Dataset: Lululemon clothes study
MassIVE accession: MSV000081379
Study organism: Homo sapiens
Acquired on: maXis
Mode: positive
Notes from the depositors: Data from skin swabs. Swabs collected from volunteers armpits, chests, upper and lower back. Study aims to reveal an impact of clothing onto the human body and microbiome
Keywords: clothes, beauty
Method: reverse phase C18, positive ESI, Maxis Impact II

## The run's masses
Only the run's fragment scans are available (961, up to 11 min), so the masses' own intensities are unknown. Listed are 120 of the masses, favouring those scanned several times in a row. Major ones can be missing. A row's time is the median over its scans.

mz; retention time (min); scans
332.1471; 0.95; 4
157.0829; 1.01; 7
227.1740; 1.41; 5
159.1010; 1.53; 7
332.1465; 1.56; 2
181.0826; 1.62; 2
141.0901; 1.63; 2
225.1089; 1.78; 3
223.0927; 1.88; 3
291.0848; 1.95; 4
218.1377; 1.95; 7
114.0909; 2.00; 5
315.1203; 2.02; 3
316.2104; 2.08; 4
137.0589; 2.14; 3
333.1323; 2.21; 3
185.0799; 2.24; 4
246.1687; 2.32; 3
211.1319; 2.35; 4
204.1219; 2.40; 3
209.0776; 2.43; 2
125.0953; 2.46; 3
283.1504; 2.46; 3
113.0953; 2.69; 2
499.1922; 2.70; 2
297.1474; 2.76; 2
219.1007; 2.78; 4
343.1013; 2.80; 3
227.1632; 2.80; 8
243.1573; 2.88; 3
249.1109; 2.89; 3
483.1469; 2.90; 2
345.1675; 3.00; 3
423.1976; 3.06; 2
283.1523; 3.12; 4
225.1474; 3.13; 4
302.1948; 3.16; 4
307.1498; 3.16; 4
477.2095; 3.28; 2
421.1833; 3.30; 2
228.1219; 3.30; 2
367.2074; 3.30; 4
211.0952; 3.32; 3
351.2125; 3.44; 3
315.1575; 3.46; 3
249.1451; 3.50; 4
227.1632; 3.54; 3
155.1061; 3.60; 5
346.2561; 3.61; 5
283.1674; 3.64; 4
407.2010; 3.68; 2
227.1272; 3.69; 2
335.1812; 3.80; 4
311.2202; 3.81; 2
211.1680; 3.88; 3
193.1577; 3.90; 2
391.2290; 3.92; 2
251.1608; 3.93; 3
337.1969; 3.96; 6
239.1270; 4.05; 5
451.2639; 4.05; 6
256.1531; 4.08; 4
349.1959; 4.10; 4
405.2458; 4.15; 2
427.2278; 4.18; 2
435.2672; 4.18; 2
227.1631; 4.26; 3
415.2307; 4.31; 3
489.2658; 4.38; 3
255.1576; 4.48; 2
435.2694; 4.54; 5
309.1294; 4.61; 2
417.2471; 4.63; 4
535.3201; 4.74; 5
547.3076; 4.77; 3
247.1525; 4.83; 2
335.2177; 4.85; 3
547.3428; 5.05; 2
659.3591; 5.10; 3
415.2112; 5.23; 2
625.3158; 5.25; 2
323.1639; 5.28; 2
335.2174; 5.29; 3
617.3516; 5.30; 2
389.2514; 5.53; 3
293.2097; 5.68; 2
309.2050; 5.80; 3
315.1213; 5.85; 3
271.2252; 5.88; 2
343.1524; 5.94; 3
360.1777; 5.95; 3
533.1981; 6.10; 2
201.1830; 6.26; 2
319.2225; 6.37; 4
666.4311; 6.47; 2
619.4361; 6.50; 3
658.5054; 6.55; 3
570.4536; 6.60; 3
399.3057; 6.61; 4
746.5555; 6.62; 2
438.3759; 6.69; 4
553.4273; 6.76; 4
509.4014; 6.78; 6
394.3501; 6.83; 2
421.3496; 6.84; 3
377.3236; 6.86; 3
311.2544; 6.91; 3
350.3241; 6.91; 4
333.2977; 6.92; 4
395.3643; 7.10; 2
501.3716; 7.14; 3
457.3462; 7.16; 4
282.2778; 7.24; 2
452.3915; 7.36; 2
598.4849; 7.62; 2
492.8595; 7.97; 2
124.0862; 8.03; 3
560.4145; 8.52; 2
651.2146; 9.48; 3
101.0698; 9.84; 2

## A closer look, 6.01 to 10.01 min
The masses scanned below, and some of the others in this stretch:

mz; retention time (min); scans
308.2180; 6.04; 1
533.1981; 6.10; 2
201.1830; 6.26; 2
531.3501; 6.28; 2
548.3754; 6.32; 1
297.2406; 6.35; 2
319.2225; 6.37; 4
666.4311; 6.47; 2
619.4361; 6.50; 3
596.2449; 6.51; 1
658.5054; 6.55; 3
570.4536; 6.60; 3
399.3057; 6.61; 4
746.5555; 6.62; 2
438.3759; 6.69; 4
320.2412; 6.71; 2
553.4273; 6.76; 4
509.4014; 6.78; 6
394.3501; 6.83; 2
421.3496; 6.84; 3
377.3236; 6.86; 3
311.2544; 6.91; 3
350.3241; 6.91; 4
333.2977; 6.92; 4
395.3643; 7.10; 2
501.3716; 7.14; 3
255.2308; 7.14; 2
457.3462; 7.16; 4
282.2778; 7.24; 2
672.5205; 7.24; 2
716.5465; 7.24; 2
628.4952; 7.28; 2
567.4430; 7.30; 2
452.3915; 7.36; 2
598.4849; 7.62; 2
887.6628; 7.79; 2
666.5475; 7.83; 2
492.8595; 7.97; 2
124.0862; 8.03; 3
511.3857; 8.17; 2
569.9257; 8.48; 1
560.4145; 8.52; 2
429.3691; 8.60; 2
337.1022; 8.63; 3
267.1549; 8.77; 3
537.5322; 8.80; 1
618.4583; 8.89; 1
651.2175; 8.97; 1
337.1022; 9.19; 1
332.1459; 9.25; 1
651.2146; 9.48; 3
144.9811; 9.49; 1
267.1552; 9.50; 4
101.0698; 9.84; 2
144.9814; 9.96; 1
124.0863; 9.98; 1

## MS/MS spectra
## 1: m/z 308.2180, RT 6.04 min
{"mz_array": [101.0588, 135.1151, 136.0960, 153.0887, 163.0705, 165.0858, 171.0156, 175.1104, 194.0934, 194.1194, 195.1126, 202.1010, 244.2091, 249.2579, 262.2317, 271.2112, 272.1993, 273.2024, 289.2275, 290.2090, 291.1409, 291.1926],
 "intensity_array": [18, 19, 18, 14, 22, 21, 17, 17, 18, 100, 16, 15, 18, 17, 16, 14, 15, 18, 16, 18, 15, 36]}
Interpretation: Tentative composition C16H31NNaO3+. Another ion of the same compound would help confirm this. Much of the strong signal is not assigned to this ion.

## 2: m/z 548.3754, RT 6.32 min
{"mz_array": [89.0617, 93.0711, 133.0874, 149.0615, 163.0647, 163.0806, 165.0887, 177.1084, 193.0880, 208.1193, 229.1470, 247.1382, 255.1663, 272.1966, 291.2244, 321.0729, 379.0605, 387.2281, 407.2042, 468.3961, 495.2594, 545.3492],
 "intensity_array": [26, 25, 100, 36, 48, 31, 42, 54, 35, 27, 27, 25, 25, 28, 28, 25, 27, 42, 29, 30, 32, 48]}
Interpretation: By mass alone: 93.0711 C7H9+. No confident formula. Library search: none.

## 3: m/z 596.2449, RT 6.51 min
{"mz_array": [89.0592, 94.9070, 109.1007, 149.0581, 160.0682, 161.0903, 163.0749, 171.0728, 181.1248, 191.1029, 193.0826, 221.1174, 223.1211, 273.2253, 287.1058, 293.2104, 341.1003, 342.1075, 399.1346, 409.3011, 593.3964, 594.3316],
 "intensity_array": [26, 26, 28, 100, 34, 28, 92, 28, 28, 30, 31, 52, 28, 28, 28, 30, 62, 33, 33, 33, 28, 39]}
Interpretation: By mass alone: 161.0903 C6H13N2O3+, 89.0592 C4H9O2+. Possible markers: 89.0592 (polyethylene glycol unit). No confident formula. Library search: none.

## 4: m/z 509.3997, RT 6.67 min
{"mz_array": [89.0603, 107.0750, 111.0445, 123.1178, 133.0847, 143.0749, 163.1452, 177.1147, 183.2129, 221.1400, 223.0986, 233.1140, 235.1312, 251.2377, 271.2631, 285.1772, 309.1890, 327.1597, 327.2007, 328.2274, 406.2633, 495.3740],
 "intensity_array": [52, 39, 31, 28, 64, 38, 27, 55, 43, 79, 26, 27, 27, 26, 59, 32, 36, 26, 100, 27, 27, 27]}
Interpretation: C27H57O8+; most likely C27H56O8 as [M+H]+. No structure assigned. A better scan would help confirm this. Confidence 0.76.
Possible structures for C27H56O8 [M+H]+ (probability):
- CCCCCCCCCCCCCOCCOCCOCCOCCOCCOCCOCCO (0.20)
- CC(C)CCCCCCCCCCOCCOCCOCCOCCOCCOCCOCCO (0.08)
- something else (0.72)
Assigned peaks:
- 111.0445: C6H7O2+
- 123.1178: C9H15+
- 183.2129: C13H27+
- 235.1312: C14H19O3+
- 251.2377: C17H31O+
- 271.2631: C17H35O2+
- 309.1890: C14H29O7+
- 327.2007: C14H31O8+

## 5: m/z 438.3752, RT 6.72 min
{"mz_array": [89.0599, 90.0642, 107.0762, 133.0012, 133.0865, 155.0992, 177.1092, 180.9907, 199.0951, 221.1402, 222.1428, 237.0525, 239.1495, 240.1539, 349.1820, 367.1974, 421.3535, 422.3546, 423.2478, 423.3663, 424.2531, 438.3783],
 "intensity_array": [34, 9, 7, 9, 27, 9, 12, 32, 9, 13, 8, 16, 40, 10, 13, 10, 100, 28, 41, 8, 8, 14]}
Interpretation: Tentative composition C23H52NO6+. Another ion of the same compound would help confirm this. Confidence 0.54.
Assigned peaks:
- 239.1495: C10H23O6+
- 421.3535: C23H49O6+
- 438.3783: C23H52NO6+ precursor

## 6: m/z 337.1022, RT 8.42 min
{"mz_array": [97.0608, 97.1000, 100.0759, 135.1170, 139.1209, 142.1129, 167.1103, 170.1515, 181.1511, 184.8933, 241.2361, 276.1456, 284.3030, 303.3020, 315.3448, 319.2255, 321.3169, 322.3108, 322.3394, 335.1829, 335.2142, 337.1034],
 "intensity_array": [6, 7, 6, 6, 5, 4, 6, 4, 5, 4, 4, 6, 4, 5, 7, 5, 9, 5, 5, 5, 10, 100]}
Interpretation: Tentative composition C18H18NaO5+. The call may need more than this one scan.

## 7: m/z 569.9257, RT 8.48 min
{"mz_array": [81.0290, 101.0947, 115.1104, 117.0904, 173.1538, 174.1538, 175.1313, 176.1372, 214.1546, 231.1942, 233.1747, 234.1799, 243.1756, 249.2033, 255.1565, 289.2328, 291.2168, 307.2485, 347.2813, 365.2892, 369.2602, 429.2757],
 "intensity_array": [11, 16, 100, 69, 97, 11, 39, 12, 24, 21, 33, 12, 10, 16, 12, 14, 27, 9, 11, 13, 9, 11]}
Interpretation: No confident formula. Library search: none.

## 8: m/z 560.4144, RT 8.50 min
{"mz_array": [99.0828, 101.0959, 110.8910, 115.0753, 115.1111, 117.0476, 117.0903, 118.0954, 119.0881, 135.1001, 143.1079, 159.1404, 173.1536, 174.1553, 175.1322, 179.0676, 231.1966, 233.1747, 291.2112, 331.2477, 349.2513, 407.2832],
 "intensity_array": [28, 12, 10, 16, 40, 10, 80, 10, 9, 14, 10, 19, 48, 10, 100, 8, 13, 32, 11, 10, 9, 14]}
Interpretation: By mass alone: 135.1001 C6H15O3+. No confident formula. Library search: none.

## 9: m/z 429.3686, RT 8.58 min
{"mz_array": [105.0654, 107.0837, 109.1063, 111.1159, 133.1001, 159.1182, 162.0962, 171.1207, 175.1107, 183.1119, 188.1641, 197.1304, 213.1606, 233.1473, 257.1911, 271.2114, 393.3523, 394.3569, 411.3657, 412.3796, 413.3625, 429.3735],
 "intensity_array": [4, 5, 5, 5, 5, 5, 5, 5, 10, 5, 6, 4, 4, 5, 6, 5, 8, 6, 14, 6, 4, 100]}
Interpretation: Tentative composition C29H49O2+. A better scan would help confirm this.

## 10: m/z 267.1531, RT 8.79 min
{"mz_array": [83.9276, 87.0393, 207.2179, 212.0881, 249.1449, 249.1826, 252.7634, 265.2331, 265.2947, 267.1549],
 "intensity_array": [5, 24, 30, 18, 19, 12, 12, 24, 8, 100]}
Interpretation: Tentative composition C13H24NaO4+. A better scan would help confirm this.

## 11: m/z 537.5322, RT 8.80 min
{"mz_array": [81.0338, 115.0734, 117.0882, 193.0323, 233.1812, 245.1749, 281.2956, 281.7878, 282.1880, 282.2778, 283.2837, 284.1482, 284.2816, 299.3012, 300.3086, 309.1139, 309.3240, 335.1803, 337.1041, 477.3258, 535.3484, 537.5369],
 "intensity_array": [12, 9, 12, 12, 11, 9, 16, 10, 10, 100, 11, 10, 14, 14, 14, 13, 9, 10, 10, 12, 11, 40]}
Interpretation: Ion formula C34H69N2O2+; adduct and structure open. A better scan would help confirm this.

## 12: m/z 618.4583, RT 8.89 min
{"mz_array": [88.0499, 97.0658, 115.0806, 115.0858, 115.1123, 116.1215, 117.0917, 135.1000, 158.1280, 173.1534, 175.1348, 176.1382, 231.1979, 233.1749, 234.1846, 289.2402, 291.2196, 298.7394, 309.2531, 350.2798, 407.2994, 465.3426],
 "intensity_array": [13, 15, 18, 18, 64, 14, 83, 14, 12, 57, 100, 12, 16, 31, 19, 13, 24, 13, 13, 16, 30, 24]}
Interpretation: By mass alone: 135.1000 C6H15O3+, 115.0858 C5H11N2O+. No confident formula. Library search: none.

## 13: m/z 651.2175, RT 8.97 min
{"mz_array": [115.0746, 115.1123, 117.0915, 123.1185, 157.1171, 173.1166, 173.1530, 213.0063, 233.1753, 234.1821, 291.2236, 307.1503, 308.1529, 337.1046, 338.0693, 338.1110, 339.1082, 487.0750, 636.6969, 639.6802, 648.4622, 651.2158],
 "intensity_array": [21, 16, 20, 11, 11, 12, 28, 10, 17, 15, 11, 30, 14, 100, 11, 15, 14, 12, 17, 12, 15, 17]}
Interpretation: By mass alone: 123.1185 C9H15+. No confident formula. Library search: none.

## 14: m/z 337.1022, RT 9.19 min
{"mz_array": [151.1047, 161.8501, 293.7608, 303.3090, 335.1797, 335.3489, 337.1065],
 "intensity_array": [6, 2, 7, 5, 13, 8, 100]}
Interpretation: Tentative composition C18H18NaO5+. Another ion of the same compound would help confirm this.

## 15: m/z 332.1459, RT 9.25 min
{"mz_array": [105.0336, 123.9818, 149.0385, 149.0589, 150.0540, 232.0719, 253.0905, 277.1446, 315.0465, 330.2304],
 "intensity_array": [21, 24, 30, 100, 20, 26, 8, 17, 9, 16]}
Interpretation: Tentative composition C18H22NO5+. A better scan would help confirm this. Confidence 0.62.
Assigned peaks:
- 105.0336: C7H5O+
- 149.0589: C9H9O2+
- 150.0540: C8H8NO2+
- 277.1446: C16H21O4+

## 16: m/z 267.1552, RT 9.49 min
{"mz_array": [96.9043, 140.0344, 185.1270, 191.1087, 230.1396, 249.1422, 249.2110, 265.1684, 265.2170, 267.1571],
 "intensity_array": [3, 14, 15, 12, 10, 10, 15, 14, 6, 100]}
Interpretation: Tentative composition C13H24NaO4+. A better scan would help confirm this.

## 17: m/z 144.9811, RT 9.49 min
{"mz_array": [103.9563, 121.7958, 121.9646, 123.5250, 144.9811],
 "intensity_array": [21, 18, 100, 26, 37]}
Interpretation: Tentative composition C5H2N2NaS+. A better scan would help confirm this. Much of the strong signal is not assigned to this ion.

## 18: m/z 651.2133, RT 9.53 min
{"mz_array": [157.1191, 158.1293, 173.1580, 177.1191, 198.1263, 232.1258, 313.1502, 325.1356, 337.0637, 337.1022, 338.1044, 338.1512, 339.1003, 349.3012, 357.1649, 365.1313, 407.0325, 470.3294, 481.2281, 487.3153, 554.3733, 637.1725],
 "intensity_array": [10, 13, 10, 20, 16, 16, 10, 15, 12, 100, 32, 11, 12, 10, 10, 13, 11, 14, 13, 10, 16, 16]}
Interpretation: No confident formula. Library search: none.

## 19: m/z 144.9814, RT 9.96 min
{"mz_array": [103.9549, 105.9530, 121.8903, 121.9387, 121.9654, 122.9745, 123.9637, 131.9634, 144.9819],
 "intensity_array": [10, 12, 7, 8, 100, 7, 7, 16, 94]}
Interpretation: Likely inorganic or metal-containing ion. Confidence 0.80.

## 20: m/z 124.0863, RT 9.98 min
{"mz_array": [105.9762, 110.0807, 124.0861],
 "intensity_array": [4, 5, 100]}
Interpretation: Tentative composition C6H10N3+. A better scan would help confirm this.

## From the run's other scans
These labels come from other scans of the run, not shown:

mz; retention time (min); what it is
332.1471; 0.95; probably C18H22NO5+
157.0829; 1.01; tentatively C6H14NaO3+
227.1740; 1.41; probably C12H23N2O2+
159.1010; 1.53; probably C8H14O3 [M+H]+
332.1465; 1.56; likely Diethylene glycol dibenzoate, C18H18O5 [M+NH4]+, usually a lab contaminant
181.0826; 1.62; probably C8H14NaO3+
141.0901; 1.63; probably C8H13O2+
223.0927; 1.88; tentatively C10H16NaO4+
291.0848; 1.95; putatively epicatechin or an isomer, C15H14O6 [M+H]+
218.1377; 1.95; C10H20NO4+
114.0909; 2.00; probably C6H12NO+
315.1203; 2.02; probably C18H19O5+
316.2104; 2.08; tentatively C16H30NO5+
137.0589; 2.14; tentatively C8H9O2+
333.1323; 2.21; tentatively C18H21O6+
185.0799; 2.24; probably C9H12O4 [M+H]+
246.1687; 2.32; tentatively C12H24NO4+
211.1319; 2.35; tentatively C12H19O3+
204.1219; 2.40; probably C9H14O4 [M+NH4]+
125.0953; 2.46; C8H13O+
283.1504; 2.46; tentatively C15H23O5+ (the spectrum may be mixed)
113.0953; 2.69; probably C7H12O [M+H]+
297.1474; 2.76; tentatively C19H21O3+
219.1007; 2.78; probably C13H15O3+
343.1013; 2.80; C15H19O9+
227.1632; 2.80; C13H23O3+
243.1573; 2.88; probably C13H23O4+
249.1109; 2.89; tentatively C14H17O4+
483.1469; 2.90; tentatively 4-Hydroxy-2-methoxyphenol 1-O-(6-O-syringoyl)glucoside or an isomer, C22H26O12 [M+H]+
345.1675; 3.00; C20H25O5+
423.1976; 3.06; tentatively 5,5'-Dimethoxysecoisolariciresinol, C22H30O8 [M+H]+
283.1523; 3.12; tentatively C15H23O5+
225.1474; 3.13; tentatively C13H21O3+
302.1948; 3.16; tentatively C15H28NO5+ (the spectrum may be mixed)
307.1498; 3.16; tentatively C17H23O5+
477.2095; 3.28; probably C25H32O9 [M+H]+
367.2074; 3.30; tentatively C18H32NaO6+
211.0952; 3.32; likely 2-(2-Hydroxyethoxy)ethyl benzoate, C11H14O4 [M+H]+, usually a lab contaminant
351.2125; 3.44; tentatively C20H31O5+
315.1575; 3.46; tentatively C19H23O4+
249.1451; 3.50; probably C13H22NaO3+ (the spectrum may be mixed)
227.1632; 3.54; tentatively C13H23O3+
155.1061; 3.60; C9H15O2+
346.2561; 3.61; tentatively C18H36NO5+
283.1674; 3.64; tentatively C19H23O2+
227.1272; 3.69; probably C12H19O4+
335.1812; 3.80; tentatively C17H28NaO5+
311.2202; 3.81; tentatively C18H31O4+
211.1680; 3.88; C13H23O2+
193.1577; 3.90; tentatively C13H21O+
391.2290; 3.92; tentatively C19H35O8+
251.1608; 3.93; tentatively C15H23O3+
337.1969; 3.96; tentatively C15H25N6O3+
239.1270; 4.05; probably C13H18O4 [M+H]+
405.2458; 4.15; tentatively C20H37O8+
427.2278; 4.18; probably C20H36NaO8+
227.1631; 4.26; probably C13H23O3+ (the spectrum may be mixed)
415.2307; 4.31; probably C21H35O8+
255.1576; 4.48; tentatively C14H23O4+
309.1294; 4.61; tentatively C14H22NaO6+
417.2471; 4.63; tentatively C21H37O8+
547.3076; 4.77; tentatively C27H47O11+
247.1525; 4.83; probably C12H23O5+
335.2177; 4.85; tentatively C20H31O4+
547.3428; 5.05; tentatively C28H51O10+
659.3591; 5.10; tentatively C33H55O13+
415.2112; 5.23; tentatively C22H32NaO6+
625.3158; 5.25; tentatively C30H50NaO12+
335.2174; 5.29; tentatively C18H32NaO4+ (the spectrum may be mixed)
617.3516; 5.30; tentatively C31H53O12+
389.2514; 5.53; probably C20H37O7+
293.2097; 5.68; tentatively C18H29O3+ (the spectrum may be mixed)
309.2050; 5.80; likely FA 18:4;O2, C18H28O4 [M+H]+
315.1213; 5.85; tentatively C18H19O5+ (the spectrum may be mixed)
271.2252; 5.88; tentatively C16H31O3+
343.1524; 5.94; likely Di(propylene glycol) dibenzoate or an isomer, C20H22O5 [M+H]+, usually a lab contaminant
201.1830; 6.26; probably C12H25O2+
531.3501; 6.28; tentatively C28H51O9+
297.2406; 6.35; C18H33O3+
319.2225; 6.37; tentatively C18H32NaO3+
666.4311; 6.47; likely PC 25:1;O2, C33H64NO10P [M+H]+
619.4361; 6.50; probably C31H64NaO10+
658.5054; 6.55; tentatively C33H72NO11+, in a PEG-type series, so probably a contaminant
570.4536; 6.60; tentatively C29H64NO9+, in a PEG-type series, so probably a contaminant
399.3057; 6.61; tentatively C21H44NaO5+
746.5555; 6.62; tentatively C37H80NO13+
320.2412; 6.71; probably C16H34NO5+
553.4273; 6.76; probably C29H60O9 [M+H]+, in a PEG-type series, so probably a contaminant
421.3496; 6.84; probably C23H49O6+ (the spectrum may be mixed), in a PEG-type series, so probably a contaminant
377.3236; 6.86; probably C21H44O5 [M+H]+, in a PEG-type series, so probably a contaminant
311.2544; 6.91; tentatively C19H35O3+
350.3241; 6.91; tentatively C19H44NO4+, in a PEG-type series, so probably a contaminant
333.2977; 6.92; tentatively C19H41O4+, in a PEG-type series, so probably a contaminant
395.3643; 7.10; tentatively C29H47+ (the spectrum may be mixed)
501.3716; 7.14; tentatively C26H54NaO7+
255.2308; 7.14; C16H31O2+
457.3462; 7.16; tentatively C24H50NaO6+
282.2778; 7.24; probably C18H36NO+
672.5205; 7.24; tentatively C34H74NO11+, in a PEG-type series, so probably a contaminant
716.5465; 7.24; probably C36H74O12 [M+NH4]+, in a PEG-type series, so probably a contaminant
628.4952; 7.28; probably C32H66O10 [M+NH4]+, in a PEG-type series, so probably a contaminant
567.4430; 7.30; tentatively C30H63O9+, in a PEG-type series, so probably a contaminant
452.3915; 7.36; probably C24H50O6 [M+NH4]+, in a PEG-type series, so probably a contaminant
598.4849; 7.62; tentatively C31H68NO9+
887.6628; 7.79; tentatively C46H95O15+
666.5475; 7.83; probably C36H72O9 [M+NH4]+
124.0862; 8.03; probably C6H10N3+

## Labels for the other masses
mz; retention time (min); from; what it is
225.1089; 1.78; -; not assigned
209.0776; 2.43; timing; probably [M+Na]+ of the molecule that gives 204.1219 (C9H14O4)
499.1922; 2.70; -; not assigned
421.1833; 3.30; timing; probably [2M+H]+ of the molecule that gives 211.0952 (likely 2-(2-Hydroxyethoxy)ethyl benzoate), usually a lab contaminant
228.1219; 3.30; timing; probably [M+NH4]+ of the molecule that gives 211.0952 (likely 2-(2-Hydroxyethoxy)ethyl benzoate), usually a lab contaminant
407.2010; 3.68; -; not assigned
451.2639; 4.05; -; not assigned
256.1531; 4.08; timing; probably [M+NH4]+ of the molecule that gives 239.1270 (C13H18O4)
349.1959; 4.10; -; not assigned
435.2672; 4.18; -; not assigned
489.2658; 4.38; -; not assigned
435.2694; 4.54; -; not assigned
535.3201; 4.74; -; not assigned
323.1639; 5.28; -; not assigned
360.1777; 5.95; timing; probably [M+NH4]+ of the molecule that gives 343.1524 (likely Di(propylene glycol) dibenzoate or an isomer), usually a lab contaminant
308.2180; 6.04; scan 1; tentatively C16H31NNaO3+ (the spectrum may be mixed)
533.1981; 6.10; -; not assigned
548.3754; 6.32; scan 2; not assigned
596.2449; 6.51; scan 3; not assigned
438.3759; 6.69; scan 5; tentatively C23H52NO6+, in a PEG-type series, so probably a contaminant
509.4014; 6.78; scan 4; probably C27H56O8 [M+H]+, in a PEG-type series, so probably a contaminant
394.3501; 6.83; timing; probably [M+NH4]+ of the molecule that gives 377.3236 (C21H44O5), in a PEG-type series, so probably a contaminant
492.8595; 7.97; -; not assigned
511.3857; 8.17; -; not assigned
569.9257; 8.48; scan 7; not assigned
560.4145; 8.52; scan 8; not assigned
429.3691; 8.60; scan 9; tentatively C29H49O2+
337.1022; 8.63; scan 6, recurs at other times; tentatively C18H18NaO5+ (perhaps background, or a peak's tail)
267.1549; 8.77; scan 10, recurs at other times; tentatively C13H24NaO4+ (perhaps background, or a peak's tail)
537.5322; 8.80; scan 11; probably C34H69N2O2+
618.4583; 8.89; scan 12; not assigned
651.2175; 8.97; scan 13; not assigned
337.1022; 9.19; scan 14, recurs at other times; tentatively C18H18NaO5+ (perhaps background, or a peak's tail)
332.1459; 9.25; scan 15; tentatively C18H22NO5+
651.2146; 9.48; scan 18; not assigned
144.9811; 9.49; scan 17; tentatively C5H2N2NaS+ (the spectrum may be mixed)
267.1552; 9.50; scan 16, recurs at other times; tentatively C13H24NaO4+ (perhaps background, or a peak's tail)
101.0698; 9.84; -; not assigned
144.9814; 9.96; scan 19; probably an inorganic or metal-containing ion
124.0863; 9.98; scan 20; tentatively C6H10N3+

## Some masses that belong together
- At 2.40 min, 2 masses probably come from one molecule, C9H14O4: 204.1219 [M+NH4]+ and 209.0776 [M+Na]+.
- At 3.32 min, 3 masses probably come from one molecule, likely 2-(2-Hydroxyethoxy)ethyl benzoate (C11H14O4), usually a lab contaminant: 211.0952 [M+H]+, 228.1219 [M+NH4]+ and 421.1833 [2M+H]+.
- At 4.05 min, 2 masses probably come from one molecule, C13H18O4: 239.1270 [M+H]+ and 256.1531 [M+NH4]+.
- At 5.94 min, 2 masses probably come from one molecule, likely Di(propylene glycol) dibenzoate or an isomer (C20H22O5), usually a lab contaminant: 343.1524 [M+H]+ and 360.1777 [M+NH4]+.
- At 6.86 min, 2 masses probably come from one molecule, C21H44O5, in a PEG-type series, so probably a contaminant: 377.3236 [M+H]+ and 394.3501 [M+NH4]+.